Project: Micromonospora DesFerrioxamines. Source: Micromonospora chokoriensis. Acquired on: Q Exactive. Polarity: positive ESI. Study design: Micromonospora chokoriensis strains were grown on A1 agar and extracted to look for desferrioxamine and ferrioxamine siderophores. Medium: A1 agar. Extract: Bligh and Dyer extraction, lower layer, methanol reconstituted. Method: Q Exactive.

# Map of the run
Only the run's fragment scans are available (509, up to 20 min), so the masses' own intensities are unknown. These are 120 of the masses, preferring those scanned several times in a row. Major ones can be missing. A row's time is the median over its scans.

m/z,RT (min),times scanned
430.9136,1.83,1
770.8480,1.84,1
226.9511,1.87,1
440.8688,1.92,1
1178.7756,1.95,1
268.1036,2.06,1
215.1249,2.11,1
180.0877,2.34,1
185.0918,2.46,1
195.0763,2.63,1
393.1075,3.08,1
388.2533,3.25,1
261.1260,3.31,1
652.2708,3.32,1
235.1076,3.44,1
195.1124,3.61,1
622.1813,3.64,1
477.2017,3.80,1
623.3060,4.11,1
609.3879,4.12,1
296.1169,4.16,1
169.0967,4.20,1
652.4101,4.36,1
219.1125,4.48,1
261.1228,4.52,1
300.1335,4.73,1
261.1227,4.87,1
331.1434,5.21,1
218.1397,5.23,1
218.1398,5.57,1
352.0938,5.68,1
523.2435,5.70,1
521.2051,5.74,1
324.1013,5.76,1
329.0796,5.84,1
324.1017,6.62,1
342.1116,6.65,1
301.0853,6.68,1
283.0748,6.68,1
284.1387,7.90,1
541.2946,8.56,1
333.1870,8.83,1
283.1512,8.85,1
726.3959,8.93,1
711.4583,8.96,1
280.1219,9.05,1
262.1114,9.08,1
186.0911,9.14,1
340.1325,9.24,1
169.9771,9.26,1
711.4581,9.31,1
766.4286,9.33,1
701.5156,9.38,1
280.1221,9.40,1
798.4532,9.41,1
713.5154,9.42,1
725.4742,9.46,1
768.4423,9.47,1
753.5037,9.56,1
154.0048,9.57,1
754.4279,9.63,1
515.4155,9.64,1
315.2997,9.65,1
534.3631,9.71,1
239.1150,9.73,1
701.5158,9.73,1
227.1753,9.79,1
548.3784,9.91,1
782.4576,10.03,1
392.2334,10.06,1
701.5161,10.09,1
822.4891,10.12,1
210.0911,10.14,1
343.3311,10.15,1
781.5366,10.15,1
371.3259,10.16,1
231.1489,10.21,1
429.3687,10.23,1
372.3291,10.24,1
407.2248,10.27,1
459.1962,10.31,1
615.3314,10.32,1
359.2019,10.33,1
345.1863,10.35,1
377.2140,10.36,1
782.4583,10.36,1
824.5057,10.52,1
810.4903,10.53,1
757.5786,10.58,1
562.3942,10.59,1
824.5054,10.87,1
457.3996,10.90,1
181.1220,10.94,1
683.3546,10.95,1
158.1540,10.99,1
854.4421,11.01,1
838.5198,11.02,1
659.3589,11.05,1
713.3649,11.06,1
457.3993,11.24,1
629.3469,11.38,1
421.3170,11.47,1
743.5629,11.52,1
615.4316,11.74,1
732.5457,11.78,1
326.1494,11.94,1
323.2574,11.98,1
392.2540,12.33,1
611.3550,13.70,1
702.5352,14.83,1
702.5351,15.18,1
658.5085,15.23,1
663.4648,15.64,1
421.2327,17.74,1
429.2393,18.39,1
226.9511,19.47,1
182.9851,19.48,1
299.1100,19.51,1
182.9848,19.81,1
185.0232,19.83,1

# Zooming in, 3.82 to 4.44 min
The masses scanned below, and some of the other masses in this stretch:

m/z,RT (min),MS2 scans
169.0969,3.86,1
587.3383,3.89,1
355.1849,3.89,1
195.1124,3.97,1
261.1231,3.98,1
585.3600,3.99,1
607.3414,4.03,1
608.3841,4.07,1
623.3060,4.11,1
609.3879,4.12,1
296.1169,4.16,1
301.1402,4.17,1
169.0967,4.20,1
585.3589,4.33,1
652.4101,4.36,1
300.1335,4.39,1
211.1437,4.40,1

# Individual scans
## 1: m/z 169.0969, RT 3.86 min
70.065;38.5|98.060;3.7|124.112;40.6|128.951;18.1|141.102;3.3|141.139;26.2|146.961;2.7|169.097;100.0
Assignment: The ion is C8H13N2O2+.

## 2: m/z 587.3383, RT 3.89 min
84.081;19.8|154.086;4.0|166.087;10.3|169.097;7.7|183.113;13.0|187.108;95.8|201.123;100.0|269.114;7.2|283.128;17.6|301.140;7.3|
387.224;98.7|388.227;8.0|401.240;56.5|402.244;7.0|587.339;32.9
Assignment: C26H46N6O9, seen as [M+H]+. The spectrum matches desmethylenylnocardamine, O=C1CCC(=O)N(O)CCCCCNC(=O)CCC(=O)N(O)CCCCNC(=O)CCC(=O)N(O)CCCCCN1 (MSI level 2). Compound class: Phenylpropanoids and polyketides / Macrolactams.
Peak formulas, by exact mass: 84.081: C5H10N+ | 154.086: C8H12NO2+ | 166.087: C9H12NO2+ | 169.097: C8H13N2O2+ | 183.113: C9H15N2O2+ | 187.108: C8H15N2O3+ | 201.123: C9H17N2O3+ | 283.128: C13H19N2O5+ | 387.224: C17H31N4O6+ | 401.240: C18H33N4O6+ | 587.339: C26H47N6O9+ precursor

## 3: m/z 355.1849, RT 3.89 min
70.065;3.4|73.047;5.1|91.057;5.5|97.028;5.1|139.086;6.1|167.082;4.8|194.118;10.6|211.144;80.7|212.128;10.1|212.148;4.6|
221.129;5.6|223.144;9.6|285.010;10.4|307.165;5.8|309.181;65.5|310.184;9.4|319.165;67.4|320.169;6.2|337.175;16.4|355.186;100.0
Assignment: Tentatively CC(C)CC1C(=O)N2CCCC2C2(O)OC(C(=O)O)(C(C)C)C(=O)N12 or a related isomer (C17H26N2O6, [M+H]+).
Peak formulas, by exact mass: 70.065: C4H8N+ | 97.028: C5H5O2+ | 139.086: C7H11N2O+ | 167.082: C8H11N2O2+ | 194.118: C11H16NO2+ | 211.144: C11H19N2O2+ | 212.128: C11H18NO3+ | 221.129: C12H17N2O2+ | 223.144: C12H19N2O2+ | 307.165: C16H23N2O4+ loss of CH4O2 | 309.181: C16H25N2O4+ loss of CH2O2 | 319.165: C17H23N2O4+ loss of 2 H2O | 337.175: C17H25N2O5+ loss of H2O | 355.186: C17H27N2O6+ precursor
Candidates for C17H26N2O6 [M+H]+, with the chance of each: 0.27 CC(C)CC1C(=O)N2CCCC2C2(O)OC(C(=O)O)(C(C)C)C(=O)N12 | 0.73 something else

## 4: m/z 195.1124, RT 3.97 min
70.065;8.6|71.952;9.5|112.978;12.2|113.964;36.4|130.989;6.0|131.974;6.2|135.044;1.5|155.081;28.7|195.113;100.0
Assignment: C10H15N2O2+; most likely C10H14N2O2 as [M+H]+. No structure assigned.

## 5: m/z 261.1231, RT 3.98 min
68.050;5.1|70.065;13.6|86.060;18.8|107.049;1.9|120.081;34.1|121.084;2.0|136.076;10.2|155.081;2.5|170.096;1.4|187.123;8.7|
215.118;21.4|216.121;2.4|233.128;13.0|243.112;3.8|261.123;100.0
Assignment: C14H17N2O3+; most likely C14H16N2O3 as [M+H]+. No structure assigned. Likely class: Carboxylic acids and derivatives.
Peak formulas, by exact mass: 68.050: C4H6N+ | 70.065: C4H8N+ | 86.060: C4H8NO+ | 107.049: C7H7O+ | 120.081: C8H10N+ | 136.076: C8H10NO+ | 155.081: C7H11N2O2+ | 170.096: C12H12N+ loss of C2H5NO3 | 187.123: C12H15N2+ loss of C2H2O3 | 215.118: C13H15N2O+ loss of CH2O2 | 233.128: C13H17N2O2+ loss of CO | 243.112: C14H15N2O2+ loss of H2O | 261.123: C14H17N2O3+ precursor
Candidates for C14H16N2O3 [M+H]+, with the chance of each: 0.18 cyclo(-L-Phe-D-6-Hyp), O=C1C(Cc2ccccc2)N=C(O)C2(O)CCCN12 | 0.13 cyclo(Phe-4-Hyp), O=C1C(Cc2ccccc2)N=C(O)C2CC(O)CN12 | 0.13 cyclo(tyrosyl-prolyl), O=C1NC(Cc2ccc(O)cc2)C(=O)N2CCCC12 | 0.05 O=C1NC(Cc2ccccc2)C(=O)N2CCC(O)C12 | 0.04 3S-hydroxylcyclo(S-Pro-S-Phe), O=C1NC(Cc2ccccc2)C(=O)N2C(O)CCC12 | 0.47 something else

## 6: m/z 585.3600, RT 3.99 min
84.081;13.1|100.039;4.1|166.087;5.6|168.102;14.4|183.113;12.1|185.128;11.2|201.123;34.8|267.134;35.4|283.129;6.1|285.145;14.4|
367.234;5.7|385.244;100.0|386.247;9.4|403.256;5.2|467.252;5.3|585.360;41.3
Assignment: [M+H]+ of dehydroxynocardamine (C27H48N6O8); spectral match. O=C1CCC(=O)NCCCCCN(O)C(=O)CCC(=O)NCCCCCN(O)C(=O)CCC(=O)NCCCCCN1. Class: Phenylpropanoids and polyketides > Macrolactams.
Peak formulas, by exact mass: 84.081: C5H10N+ | 100.039: C4H6NO2+ | 166.087: C9H12NO2+ | 168.102: C9H14NO2+ | 183.113: C9H15N2O2+ | 185.128: C9H17N2O2+ | 201.123: C9H17N2O3+ | 267.134: C13H19N2O4+ | 283.129: C13H19N2O5+ | 385.244: C18H33N4O5+ | 585.360: C27H49N6O8+ precursor

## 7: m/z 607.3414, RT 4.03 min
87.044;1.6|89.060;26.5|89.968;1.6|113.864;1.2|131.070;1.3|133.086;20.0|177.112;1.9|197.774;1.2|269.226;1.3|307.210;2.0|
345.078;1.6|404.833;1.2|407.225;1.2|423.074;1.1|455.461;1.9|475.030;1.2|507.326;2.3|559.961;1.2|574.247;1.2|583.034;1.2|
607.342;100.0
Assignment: Comes out with scan 6, and the two masses fit one molecule, C27H48N6O8, as [M+H]+ there and [M+Na]+ here. Tentatively dehydroxynocardamine, O=C1CCC(O)=NCCCCCN=C(O)CCC(O)=NCCCCCN(O)C(=O)CCC(O)=NCCCCCN1O (C27H48N6O8, [M+Na]+). Likely class: Macrolactams. Another ion of the same compound would help confirm this.
Peak formulas, by exact mass: 87.044: C4H7O2+ | 131.070: C6H11O3+ | 269.226: C20H29+ | 345.078: C10H13N6O8+ | 507.326: C23H44N6NaO5+ | 607.342: C27H48N6NaO8+ precursor

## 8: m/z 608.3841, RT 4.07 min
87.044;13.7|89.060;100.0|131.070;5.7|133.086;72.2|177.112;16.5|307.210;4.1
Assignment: Level 3: C26H54O14 | [M+NH4]+ | HO-PEG13-OH or isomer | OCCOCCOCCOCCOCCOCCOCCOCCOCCOCCOCCOCCOCCO.
Peak formulas, by exact mass: 87.044: C4H7O2+ | 89.060: C4H9O2+ | 133.086: C6H13O3+ | 177.112: C8H17O4+

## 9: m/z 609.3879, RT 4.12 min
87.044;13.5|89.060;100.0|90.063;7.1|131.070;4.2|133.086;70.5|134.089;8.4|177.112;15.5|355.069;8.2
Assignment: Likely HO-PEG13-OH, OCCOCCOCCOCCOCCOCCOCCOCCOCCOCCOCCOCCOCCO (C26H54O14, [M+NH4]+). Likely class: Organooxygen compounds. The selected precursor is its M+1 isotope peak.

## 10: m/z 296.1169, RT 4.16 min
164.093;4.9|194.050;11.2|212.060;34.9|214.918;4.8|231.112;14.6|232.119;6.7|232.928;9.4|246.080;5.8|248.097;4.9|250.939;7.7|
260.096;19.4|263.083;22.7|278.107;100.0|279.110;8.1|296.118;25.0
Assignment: Best ion formula, uncertain: C12H18N5O2S+.
Peak formulas, by exact mass: 164.093: C7H10N5+ | 194.050: C7H8N5S+ | 212.060: C7H10N5OS+ loss of C5H8O | 231.112: C11H13N5O+• | 232.119: C11H14N5O+ loss of CH4OS | 246.080: C11H12N5S+ | 248.097: C11H14N5S+ loss of CH4O2 | 260.096: C12H14N5S+ loss of 2 H2O | 263.083: C11H13N5OS+• | 278.107: C12H16N5OS+ loss of H2O | 296.118: C12H18N5O2S+ precursor

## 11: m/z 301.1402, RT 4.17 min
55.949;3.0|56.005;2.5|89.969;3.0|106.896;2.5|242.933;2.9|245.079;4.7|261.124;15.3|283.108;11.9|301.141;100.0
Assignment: Best ion formula, uncertain: C16H22NaO4+.

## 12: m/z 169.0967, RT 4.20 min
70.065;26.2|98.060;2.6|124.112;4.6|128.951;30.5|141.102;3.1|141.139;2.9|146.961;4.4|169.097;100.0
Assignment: The ion is C8H13N2O2+.

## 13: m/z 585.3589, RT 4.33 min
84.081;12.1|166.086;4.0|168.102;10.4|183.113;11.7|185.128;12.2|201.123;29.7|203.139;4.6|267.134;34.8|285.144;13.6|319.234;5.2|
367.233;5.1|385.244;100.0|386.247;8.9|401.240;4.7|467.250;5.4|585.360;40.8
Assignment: [M+H]+, C27H48N6O8, O=C1CCC(=O)NCCCCCN(O)C(=O)CCC(=O)NCCCCCN(O)C(=O)CCC(=O)NCCCCCN1, dehydroxynocardamine [level 2]. Class: Phenylpropanoids and polyketides > Macrolactams.
Peak formulas, by exact mass: 84.081: C5H10N+ | 166.086: C9H12NO2+ | 168.102: C9H14NO2+ | 183.113: C9H15N2O2+ | 185.128: C9H17N2O2+ | 201.123: C9H17N2O3+ | 203.139: C9H19N2O3+ | 267.134: C13H19N2O4+ | 285.144: C13H21N2O5+ | 319.234: C14H31N4O4+ | 385.244: C18H33N4O5+ | 401.240: C18H33N4O6+ | 467.250: C22H35N4O7+ | 585.360: C27H49N6O8+ precursor

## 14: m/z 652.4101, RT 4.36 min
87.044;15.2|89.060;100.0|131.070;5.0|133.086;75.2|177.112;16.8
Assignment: Tentative: HO-PEG14-OH (C28H58O15, [M+NH4]+), OCCOCCOCCOCCOCCOCCOCCOCCOCCOCCOCCOCCOCCOCCO, or a close isomer.
Peak formulas, by exact mass: 87.044: C4H7O2+ | 89.060: C4H9O2+ | 131.070: C6H11O3+ | 133.086: C6H13O3+ | 177.112: C8H17O4+

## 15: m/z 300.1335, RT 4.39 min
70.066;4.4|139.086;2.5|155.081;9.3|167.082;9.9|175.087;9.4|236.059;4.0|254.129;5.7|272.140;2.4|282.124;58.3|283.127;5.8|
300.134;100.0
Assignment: C16H18N3O3+; most likely C16H17N3O3 as [M+H]+. No structure assigned.
Peak formulas, by exact mass: 70.066: C4H8N+ | 139.086: C7H11N2O+ | 155.081: C7H11N2O2+ | 167.082: C8H11N2O2+ | 175.087: C10H11N2O+ | 254.129: C15H16N3O+ loss of CH2O2 | 272.140: C15H18N3O2+ loss of CO | 282.124: C16H16N3O2+ loss of H2O | 300.134: C16H18N3O3+ precursor
Candidates for C16H17N3O3 [M+H]+, with the chance of each: 0.45 O=C1C2CC3(O)c4ccccc4NC3N2C(=O)C2CCCN12 | 0.03 O=C1NC(CC23OC2Nc2ccccc23)C(=O)N2CCCC12 (in silico) | 0.52 something else

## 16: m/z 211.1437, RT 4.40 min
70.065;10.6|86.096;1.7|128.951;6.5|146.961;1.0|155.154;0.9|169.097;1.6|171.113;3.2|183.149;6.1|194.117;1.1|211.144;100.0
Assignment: Cyclo(proline-leucine), CC(C)CC1NC(=O)C2CCCN2C1=O or a close isomer (C11H18N2O2, [M+H]+). Likely class: Carboxylic acids and derivatives.
Peak formulas, by exact mass: 70.065: C4H8N+ | 86.096: C5H12N+ | 155.154: C9H19N2+ loss of C2O2 | 169.097: C8H13N2O2+ loss of C3H6 | 171.113: C8H15N2O2+ loss of C3H4 | 183.149: C10H19N2O+ loss of CO | 194.117: C11H16NO2+ loss of NH3 | 211.144: C11H19N2O2+ precursor

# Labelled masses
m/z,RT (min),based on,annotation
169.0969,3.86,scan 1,probably C8H13N2O2+
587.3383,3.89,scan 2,"putatively desmethylenylnocardamine, C26H46N6O9 [M+H]+"
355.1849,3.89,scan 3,"tentatively CC(C)CC1C(=O)N2CCCC2C2(O)OC(C(=O)O)(C(C)C)C(=O)N12 or an isomer, C17H26N2O6 [M+H]+"
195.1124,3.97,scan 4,probably C10H14N2O2 [M+H]+
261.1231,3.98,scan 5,probably C14H16N2O3 [M+H]+
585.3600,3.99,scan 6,"putatively dehydroxynocardamine, C27H48N6O8 [M+H]+"
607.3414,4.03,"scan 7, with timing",probably [M+Na]+ of the molecule that gives 585.3600 (putatively dehydroxynocardamine)
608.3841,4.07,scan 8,"tentatively HO-PEG13-OH or an isomer, C26H54O14 [M+NH4]+, usually a lab contaminant"
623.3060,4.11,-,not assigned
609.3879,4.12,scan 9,perhaps an isotope peak of C26H58NO14+
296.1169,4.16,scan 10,tentatively C12H18N5O2S+
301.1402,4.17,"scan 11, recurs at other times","tentatively C16H22NaO4+ (perhaps background, or a peak's tail)"
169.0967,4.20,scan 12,probably C8H13N2O2+
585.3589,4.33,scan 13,"putatively dehydroxynocardamine, C27H48N6O8 [M+H]+"
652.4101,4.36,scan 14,"tentatively HO-PEG14-OH or an isomer, C28H58O15 [M+NH4]+, usually a lab contaminant"
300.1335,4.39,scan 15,probably C16H17N3O3 [M+H]+
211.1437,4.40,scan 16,"Cyclo(proline-leucine) or an isomer, C11H18N2O2 [M+H]+"

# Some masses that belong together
- At 3.99 min, 2 masses probably come from one molecule, putatively dehydroxynocardamine (C27H48N6O8): 585.3600 [M+H]+ and 607.3414 [M+Na]+.